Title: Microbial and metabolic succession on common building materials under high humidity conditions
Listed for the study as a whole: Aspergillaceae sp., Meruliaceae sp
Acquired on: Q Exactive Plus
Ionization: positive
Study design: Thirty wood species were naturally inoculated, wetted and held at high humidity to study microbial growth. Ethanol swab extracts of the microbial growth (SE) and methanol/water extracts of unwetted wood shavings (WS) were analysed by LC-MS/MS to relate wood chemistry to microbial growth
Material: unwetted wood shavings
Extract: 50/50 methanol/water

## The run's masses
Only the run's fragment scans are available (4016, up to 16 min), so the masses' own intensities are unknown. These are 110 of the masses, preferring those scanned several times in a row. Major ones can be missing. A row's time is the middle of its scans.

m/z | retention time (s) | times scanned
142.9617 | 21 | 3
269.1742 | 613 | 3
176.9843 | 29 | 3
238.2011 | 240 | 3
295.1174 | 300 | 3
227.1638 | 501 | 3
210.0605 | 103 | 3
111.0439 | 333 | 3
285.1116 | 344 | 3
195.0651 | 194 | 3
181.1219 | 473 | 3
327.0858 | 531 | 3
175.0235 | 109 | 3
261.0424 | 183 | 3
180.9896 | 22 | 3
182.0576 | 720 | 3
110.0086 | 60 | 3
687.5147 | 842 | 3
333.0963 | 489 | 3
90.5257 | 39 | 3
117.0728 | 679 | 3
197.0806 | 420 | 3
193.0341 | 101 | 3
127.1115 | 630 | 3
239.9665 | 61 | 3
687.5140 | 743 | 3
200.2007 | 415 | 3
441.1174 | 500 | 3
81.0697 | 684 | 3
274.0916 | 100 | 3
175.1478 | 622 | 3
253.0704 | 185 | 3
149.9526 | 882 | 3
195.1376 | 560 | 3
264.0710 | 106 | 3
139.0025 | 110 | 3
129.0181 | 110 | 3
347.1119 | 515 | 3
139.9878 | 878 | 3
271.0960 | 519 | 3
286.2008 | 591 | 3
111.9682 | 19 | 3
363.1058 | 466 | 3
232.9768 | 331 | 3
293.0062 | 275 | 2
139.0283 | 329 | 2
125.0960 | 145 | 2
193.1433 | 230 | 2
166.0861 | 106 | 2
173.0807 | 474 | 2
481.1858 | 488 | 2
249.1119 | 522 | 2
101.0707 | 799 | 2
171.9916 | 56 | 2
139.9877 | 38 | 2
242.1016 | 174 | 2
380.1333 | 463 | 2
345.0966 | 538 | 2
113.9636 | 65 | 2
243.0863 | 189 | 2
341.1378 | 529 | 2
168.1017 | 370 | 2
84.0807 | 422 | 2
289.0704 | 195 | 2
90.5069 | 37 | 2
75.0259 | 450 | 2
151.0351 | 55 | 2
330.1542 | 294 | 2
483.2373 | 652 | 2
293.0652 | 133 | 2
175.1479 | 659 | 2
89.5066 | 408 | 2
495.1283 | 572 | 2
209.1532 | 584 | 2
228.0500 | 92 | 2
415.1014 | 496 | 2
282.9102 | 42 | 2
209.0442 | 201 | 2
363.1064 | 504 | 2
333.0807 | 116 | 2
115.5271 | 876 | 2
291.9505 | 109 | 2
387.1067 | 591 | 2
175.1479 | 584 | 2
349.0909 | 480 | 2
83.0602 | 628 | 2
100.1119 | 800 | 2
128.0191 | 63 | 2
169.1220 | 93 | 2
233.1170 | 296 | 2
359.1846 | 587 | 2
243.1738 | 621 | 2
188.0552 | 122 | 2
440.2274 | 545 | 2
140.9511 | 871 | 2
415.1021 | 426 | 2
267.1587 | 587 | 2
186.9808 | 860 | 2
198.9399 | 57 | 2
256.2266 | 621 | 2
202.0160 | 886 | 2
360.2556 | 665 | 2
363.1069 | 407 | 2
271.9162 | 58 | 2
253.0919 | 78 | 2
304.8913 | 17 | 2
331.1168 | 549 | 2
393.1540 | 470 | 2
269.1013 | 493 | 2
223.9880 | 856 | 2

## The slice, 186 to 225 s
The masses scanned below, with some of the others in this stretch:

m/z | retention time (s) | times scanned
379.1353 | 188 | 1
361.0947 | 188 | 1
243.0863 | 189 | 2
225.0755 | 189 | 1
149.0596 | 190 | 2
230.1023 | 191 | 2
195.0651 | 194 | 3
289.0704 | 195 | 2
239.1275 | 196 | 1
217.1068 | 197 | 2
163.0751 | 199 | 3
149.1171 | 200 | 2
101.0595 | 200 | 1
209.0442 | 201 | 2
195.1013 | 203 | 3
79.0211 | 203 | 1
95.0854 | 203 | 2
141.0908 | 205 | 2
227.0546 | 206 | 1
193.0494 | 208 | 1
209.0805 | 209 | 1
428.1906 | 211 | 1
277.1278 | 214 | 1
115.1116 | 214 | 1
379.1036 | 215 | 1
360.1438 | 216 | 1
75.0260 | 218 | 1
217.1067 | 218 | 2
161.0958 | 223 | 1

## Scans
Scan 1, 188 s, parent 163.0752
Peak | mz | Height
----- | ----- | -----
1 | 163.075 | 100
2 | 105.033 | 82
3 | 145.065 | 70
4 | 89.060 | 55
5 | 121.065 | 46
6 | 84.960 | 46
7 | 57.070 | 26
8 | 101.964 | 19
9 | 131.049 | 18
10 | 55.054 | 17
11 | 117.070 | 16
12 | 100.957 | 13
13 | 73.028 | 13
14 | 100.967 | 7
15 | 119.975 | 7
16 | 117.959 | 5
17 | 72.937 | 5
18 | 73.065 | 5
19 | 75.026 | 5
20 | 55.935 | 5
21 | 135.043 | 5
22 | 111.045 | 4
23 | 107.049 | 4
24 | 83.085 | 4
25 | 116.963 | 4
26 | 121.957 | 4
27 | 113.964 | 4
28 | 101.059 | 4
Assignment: Composition C10H11O2+; not identified further. (p = 1.00).
Fragment ions:
  55.054 C4H7+
  73.028 C3H5O2+ (C7H6 lost)
  105.033 C7H5O+ (C3H6O lost)
  107.049 C7H7O+ (C3H4O lost)
  111.045 C6H7O2+ (C4H4 lost)
  117.070 C9H9+ (CH2O2 lost)
  121.065 C8H9O+ (C2H2O lost)
  131.049 C9H7O+ (CH4O lost)
  135.043 C8H7O2+ (C2H4 lost)
  145.065 C10H9O+ (H2O lost)
  163.075 C10H11O2+ (precursor)

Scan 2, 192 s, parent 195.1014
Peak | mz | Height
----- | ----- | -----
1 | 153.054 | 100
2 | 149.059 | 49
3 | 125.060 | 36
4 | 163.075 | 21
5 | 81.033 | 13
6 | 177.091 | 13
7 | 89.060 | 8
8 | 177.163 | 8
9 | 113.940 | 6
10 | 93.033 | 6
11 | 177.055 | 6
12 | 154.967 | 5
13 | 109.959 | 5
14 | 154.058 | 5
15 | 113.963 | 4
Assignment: Ion C11H15O3+, likely [M+H]+ of C11H14O3; structure open. (p = 0.92).
Fragment ions:
  81.033 C5H5O+
  93.033 C6H5O+
  125.060 C7H9O2+ (C4H6O lost)
  149.059 C9H9O2+ (C2H6O lost)
  153.054 C8H9O3+ (C3H6 lost)
  163.075 C10H11O2+ (CH4O lost)
  177.091 C11H13O2+ (H2O lost)

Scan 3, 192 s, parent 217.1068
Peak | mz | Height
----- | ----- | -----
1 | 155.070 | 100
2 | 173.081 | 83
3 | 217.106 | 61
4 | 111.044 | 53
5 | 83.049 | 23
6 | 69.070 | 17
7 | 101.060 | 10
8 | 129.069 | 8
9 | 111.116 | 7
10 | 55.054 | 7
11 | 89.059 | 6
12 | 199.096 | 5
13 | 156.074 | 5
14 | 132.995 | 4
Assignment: Composition C10H17O5+; not identified further. (p = 0.99).
Fragment ions:
  55.054 C4H7+
  69.070 C5H9+
  83.049 C5H7O+
  89.059 C4H9O2+
  101.060 C5H9O2+
  111.044 C6H7O2+
  111.116 C8H15+
  155.070 C8H11O3+ (C2H6O2 lost)
  173.081 C8H13O4+ (C2H4O lost)
  199.096 C10H15O4+ (H2O lost)
  217.106 C10H17O5+ (precursor)

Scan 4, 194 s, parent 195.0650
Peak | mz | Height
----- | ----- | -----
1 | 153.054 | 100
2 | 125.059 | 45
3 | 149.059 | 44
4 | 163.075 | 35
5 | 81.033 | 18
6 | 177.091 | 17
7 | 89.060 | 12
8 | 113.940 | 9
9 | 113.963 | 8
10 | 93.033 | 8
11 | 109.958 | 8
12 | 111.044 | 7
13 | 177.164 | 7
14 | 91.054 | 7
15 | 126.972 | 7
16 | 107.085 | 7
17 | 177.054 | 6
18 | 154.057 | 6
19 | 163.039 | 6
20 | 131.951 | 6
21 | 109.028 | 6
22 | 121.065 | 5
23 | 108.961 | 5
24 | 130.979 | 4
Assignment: Composition C10H11O4+; not identified further. (p = 1.00).
Fragment ions:
  81.033 C5H5O+
  91.054 C7H7+
  93.033 C6H5O+
  107.085 C8H11+ (C2O4 lost)
  109.028 C6H5O2+ (C4H6O2 lost)
  111.044 C6H7O2+ (C4H4O2 lost)
  121.065 C8H9O+ (C2H2O3 lost)
  125.059 C7H9O2+ (C3H2O2 lost)
  149.059 C9H9O2+ (CH2O2 lost)
  153.054 C8H9O3+ (C2H2O lost)
  163.039 C9H7O3+ (CH4O lost)
  177.054 C10H9O3+ (H2O lost)

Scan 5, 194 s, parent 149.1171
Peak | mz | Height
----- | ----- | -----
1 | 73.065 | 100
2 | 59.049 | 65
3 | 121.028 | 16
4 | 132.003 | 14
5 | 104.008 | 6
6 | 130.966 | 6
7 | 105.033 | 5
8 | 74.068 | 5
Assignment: Ion C7H17O3+, likely [M+H]+ of C7H16O3; structure open. (p = 0.97).
Fragment ions:
  59.049 C3H7O+ (C4H10O2 lost)
  73.065 C4H9O+ (C3H8O2 lost)

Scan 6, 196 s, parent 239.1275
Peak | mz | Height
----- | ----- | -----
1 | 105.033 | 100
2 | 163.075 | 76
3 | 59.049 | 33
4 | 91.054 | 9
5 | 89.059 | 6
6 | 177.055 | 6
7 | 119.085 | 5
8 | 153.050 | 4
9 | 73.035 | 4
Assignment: Ion C13H19O4+, likely [M+H]+ of C13H18O4; structure open. (p = 0.98).
Structure candidates for C13H18O4 [M+H]+, most likely first:
  2-[2-(2-methoxyethoxy)ethoxy]-1-phenylethanone, COCCOCCOCC(=O)c1ccccc1 14%
  1-(2-hydroxypropoxy)propan-2-yl benzoate, CC(O)COCC(C)OC(=O)c1ccccc1 9%
  not listed 77%
Fragment ions:
  59.049 C3H7O+
  89.059 C4H9O2+
  91.054 C7H7+
  105.033 C7H5O+
  119.085 C9H11+
  163.075 C10H11O2+ (C3H8O2 lost)
  177.055 C10H9O3+

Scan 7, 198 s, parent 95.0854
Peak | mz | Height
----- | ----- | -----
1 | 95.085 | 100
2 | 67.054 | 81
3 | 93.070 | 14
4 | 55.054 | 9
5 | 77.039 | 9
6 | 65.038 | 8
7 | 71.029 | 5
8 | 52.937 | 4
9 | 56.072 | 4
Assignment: Composition C7H11+; not identified further. (p = 1.00).
Fragment ions:
  55.054 C4H7+ (C3H4 lost)
  65.038 C5H5+ (C2H6 lost)
  67.054 C5H7+ (C2H4 lost)
  95.085 C7H11+ (precursor)

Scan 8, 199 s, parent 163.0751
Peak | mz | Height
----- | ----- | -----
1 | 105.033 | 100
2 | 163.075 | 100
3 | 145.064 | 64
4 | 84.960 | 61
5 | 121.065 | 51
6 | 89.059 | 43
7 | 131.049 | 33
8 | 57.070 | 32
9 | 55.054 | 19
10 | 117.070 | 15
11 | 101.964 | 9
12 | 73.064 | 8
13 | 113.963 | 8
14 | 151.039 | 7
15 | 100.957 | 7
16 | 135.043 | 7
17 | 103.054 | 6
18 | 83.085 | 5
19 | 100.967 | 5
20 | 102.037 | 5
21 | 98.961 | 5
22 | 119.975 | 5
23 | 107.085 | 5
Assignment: Composition C10H11O2+; not identified further. May be an in-source fragment. (p = 1.00).
Fragment ions:
  55.054 C4H7+
  103.054 C8H7+ (C2H4O2 lost)
  105.033 C7H5O+ (C3H6O lost)
  107.085 C8H11+ (C2O2 lost)
  117.070 C9H9+ (CH2O2 lost)
  121.065 C8H9O+ (C2H2O lost)
  131.049 C9H7O+ (CH4O lost)
  135.043 C8H7O2+ (C2H4 lost)
  145.064 C10H9O+ (H2O lost)
  163.075 C10H11O2+ (precursor)

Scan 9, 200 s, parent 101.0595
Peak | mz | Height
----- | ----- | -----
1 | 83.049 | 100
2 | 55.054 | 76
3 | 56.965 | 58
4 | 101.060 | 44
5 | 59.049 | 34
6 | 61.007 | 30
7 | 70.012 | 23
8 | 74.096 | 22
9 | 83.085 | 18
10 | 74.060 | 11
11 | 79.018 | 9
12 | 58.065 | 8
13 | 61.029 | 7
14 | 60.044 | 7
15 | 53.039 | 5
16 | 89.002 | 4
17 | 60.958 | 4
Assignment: Composition C5H9O2+; not identified further. May be an in-source fragment. (p = 1.00).
Fragment ions:
  53.039 C4H5+ (CH4O2 lost)
  55.054 C4H7+ (CH2O2 lost)
  59.049 C3H7O+ (C2H2O lost)
  61.029 C2H5O2+ (C3H4 lost)
  83.049 C5H7O+ (H2O lost)
  101.060 C5H9O2+ (precursor)

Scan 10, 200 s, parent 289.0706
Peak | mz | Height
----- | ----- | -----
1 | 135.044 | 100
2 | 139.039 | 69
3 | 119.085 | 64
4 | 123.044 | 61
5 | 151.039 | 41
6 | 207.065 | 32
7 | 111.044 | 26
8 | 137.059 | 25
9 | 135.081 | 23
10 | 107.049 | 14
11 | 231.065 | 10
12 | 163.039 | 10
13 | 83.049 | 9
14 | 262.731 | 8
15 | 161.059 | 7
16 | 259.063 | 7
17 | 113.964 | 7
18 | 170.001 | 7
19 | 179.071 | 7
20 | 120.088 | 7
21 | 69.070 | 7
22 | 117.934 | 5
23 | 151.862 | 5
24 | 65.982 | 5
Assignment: Ion C15H13O6+, likely [M+H]+ of C15H12O6; structure open. (p = 0.92).
Structure candidates for C15H12O6 [M+H]+, most likely first:
  O=C1Oc2cc(O)cc(O)c2CC1c1ccc(O)c(O)c1 6%
  2-(3,4-dihydroxyphenyl)-2H-chromene-3,5,7-triol, OC1=Cc2c(O)cc(O)cc2OC1c1ccc(O)c(O)c1 5%
  Oc1ccc2c(c1)OC1c3c(O)cc(O)cc3OC2C1O 4%
  O=C1c2cc(O)cc(O)c2OCC1c1ccc(O)c(O)c1 3%
  not listed 82%
Fragment ions:
  83.049 C5H7O+
  107.049 C7H7O+
  111.044 C6H7O2+
  123.044 C7H7O2+
  135.044 C8H7O2+
  137.059 C8H9O2+
  139.039 C7H7O3+
  151.039 C8H7O3+
  161.059 C10H9O2+
  163.039 C9H7O3+
  207.065 C11H11O4+ (C4H2O2 lost)
  231.065 C13H11O4+ (C2H2O2 lost)

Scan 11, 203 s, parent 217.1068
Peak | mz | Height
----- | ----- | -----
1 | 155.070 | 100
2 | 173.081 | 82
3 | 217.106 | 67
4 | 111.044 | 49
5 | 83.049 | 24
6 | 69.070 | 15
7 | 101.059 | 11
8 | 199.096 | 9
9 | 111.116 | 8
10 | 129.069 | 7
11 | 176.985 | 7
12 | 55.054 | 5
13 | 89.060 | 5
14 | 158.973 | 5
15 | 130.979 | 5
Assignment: Composition C10H17O5+; not identified further. (p = 0.99).
Fragment ions:
  55.054 C4H7+
  69.070 C5H9+
  83.049 C5H7O+
  89.060 C4H9O2+
  101.059 C5H9O2+
  111.044 C6H7O2+
  111.116 C8H15+
  155.070 C8H11O3+ (C2H6O2 lost)
  173.081 C8H13O4+ (C2H4O lost)
  199.096 C10H15O4+ (H2O lost)
  217.106 C10H17O5+ (precursor)

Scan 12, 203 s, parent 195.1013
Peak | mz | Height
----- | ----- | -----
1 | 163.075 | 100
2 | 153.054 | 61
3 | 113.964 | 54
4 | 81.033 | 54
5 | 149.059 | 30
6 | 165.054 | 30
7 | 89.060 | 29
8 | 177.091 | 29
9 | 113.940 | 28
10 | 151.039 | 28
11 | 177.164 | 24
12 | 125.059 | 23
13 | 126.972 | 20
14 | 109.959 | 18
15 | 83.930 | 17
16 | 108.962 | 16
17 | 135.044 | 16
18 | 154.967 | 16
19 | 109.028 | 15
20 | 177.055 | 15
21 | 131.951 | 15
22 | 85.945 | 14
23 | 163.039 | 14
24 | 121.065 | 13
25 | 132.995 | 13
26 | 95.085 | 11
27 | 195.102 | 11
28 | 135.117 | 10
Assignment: Ion C11H15O3+, likely [M+H]+ of C11H14O3; structure open. (p = 0.91).
Fragment ions:
  81.033 C5H5O+
  95.085 C7H11+
  109.028 C6H5O2+ (C5H10O lost)
  121.065 C8H9O+ (C3H6O2 lost)
  125.059 C7H9O2+ (C4H6O lost)
  135.044 C8H7O2+ (C3H8O lost)
  149.059 C9H9O2+ (C2H6O lost)
  151.039 C8H7O3+ (C3H8 lost)
  153.054 C8H9O3+ (C3H6 lost)
  163.075 C10H11O2+ (CH4O lost)
  165.054 C9H9O3+ (C2H6 lost)
  177.091 C11H13O2+ (H2O lost)
  195.102 C11H15O3+ (precursor)

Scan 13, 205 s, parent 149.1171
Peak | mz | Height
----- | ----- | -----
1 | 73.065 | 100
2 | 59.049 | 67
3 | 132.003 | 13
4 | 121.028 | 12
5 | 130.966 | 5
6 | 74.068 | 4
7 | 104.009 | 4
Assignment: Ion C7H17O3+, likely [M+H]+ of C7H16O3; structure open. (p = 0.97).
Fragment ions:
  59.049 C3H7O+ (C4H10O2 lost)
  73.065 C4H9O+ (C3H8O2 lost)

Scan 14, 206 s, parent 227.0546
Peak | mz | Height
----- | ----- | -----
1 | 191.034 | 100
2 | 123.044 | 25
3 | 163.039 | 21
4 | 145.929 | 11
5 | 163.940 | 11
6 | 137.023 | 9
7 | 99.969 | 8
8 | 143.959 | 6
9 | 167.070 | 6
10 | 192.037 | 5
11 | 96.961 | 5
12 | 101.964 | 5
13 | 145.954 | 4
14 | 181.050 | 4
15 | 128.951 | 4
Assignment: Ion C10H11O6+, likely [M+H]+ of C10H10O6; structure open. (p = 0.97).
Fragment ions:
  123.044 C7H7O2+
  137.023 C7H5O3+ (C3H6O3 lost)
  163.039 C9H7O3+ (CH2O2 + H2O lost)
  181.050 C9H9O4+ (CH2O2 lost)
  191.034 C10H7O4+ (2 H2O lost)

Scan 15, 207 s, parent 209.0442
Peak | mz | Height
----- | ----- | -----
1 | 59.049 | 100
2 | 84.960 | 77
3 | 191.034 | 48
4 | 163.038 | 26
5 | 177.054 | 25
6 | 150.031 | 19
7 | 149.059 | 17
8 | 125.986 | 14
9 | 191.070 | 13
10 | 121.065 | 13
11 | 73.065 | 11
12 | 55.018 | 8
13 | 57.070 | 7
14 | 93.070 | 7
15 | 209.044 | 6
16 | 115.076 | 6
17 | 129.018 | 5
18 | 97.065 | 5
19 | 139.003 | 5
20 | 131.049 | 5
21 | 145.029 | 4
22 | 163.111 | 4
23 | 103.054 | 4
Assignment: Ion C10H9O5+, likely [M+H]+ of C10H8O5; structure open.

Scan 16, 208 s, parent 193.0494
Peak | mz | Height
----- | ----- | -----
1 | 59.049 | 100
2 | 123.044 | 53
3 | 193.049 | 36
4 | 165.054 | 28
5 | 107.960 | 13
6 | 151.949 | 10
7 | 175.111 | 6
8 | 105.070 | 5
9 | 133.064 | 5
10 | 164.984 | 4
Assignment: Composition C10H9O4+; not identified further.

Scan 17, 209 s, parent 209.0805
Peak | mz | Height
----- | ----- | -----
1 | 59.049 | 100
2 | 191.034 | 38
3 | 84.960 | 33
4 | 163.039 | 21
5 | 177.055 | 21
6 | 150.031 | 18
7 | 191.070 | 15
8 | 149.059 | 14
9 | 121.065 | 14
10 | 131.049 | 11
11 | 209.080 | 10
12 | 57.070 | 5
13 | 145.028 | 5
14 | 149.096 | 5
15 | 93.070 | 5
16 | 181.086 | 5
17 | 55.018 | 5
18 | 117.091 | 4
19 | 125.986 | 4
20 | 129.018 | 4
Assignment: Composition C11H13O4+; not identified further. (p = 1.00).
Structure candidates for C11H12O4 [M+H]+, most likely first:
  Sinapaldehyde, COc1cc(C=CC=O)cc(OC)c1O 19%
  Methyl ferulate, COC(=O)C=Cc1ccc(O)c(OC)c1 6%
  not listed 75%
Fragment ions:
  55.018 C3H3O+
  57.070 C4H9+
  59.049 C3H7O+
  93.070 C7H9+
  121.065 C8H9O+ (C3H4O3 lost)
  129.018 C5H5O4+ (C6H8 lost)
  131.049 C9H7O+ (C2H6O3 lost)
  145.028 C9H5O2+
  149.059 C9H9O2+ (C2H4O2 lost)
  150.031 C8H6O3+•
  163.039 C9H7O3+ (C2H6O lost)
  177.055 C10H9O3+ (CH4O lost)
  181.086 C10H13O3+ (CO lost)
  191.070 C11H11O3+ (H2O lost)
  209.080 C11H13O4+ (precursor)

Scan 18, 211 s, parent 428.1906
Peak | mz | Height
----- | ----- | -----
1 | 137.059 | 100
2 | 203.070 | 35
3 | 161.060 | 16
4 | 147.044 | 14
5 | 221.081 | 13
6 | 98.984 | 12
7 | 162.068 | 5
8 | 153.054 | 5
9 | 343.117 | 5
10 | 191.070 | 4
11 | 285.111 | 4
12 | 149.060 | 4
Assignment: Ion C20H30NO9+, likely [M+NH4]+ of C20H26O9; structure open. (p = 0.99).
Structure candidates for C20H26O9 [M+NH4]+, most likely first:
  COc1cc(C(O)C(CO)Oc2ccc(C(O)C(O)CO)cc2OC)ccc1O 49%
  not listed 51%
Fragment ions:
  137.059 C8H9O2+
  147.044 C9H7O2+
  149.060 C9H9O2+
  153.054 C8H9O3+
  161.060 C10H9O2+
  191.070 C11H11O3+
  203.070 C12H11O3+
  221.081 C12H13O4+
  285.111 C17H17O4+
  343.117 C19H19O6+

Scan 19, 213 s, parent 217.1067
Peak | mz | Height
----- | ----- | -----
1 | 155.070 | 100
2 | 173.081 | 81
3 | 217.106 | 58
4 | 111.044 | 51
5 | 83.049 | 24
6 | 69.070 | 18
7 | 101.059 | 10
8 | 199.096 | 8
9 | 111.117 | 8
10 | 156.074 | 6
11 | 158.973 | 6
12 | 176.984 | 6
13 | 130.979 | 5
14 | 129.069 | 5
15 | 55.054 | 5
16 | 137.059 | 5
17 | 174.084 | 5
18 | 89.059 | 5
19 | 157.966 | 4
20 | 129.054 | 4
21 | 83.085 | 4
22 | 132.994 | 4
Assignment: Composition C10H17O5+; not identified further. (p = 0.99).
Fragment ions:
  55.054 C4H7+
  69.070 C5H9+
  83.049 C5H7O+
  83.085 C6H11+
  89.059 C4H9O2+
  101.059 C5H9O2+
  111.044 C6H7O2+
  111.117 C8H15+
  129.054 C6H9O3+ (C4H8O2 lost)
  137.059 C8H9O2+
  155.070 C8H11O3+ (C2H6O2 lost)
  173.081 C8H13O4+ (C2H4O lost)
  199.096 C10H15O4+ (H2O lost)
  217.106 C10H17O5+ (precursor)

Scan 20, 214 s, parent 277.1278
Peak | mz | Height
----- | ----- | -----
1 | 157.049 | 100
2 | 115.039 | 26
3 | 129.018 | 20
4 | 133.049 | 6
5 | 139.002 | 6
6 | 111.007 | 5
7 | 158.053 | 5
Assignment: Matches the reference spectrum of Triethyl citrate. Formula C12H20O7, ion [M+H]+, structure CCOC(=O)C(O)(CC(=O)OCC)CC(=O)OCC.
Fragment ions:
  111.007 C5H3O3+
  115.039 C5H7O3+
  129.018 C5H5O4+
  133.049 C5H9O4+
  157.049 C7H9O4+

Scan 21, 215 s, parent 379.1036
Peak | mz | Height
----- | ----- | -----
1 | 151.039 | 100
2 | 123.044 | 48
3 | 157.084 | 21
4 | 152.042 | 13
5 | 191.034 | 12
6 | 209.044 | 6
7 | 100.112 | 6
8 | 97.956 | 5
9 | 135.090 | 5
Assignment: Candidate ion formulas, none certain: C19H15N4O5+ 0.29. By mass alone: 123.044 C7H7O2+, 100.112 C6H14N+.

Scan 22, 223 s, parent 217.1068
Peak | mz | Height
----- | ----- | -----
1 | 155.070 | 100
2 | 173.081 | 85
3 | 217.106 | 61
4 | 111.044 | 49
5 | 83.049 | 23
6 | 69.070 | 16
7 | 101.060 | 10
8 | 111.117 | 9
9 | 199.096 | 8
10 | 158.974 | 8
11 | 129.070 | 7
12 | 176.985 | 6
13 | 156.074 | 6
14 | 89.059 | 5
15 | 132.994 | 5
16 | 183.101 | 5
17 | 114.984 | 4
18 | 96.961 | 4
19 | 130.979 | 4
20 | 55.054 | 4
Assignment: Composition C10H17O5+; not identified further. (p = 0.99).
Fragment ions:
  55.054 C4H7+
  69.070 C5H9+
  83.049 C5H7O+
  89.059 C4H9O2+
  101.060 C5H9O2+
  111.044 C6H7O2+
  111.117 C8H15+
  155.070 C8H11O3+ (C2H6O2 lost)
  173.081 C8H13O4+ (C2H4O lost)
  199.096 C10H15O4+ (H2O lost)
  217.106 C10H17O5+ (precursor)

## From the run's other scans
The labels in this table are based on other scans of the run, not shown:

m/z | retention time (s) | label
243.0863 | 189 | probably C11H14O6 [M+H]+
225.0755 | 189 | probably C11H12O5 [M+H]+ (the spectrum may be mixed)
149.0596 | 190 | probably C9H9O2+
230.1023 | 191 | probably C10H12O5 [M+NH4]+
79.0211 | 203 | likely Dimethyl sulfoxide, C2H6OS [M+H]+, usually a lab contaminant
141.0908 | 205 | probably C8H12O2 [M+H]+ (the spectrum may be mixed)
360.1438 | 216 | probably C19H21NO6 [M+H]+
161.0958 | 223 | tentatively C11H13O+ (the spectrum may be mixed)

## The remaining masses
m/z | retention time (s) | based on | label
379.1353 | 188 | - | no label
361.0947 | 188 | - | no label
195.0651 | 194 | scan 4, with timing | probably [M+H-H2O]+ of the molecule that gives 230.1023 (C10H12O5)
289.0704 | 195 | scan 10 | probably C15H12O6 [M+H]+
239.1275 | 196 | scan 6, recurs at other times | probably C13H18O4 [M+H]+ (perhaps background, or a peak's tail)
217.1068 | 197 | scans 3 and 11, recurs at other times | C10H17O5+ (perhaps background, or a peak's tail)
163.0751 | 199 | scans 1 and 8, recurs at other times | C10H11O2+ (perhaps background, or a peak's tail)
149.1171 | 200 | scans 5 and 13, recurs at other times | probably C7H16O3 [M+H]+ (perhaps background, or a peak's tail)
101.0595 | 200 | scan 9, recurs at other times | C5H9O2+ (perhaps background, or a peak's tail)
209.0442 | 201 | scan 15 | probably C10H8O5 [M+H]+
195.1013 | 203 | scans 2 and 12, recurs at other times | probably C11H14O3 [M+H]+ (perhaps background, or a peak's tail)
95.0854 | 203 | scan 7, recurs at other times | C7H11+ (perhaps background, or a peak's tail)
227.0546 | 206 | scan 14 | probably C10H10O6 [M+H]+
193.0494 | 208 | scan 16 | probably C10H9O4+
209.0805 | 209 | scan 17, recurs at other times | C11H13O4+ (perhaps background, or a peak's tail)
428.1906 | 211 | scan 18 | probably C20H26O9 [M+NH4]+
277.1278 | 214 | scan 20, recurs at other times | putatively Triethyl citrate, C12H20O7 [M+H]+, usually a lab contaminant (perhaps background, or a peak's tail)
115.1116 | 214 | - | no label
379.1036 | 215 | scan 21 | no label
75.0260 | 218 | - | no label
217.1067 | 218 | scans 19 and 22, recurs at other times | C10H17O5+ (perhaps background, or a peak's tail)

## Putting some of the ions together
- At 191 s, 2 masses probably come from one molecule, C10H12O5: 230.1023 [M+NH4]+ and 195.0651 [M+H-H2O]+.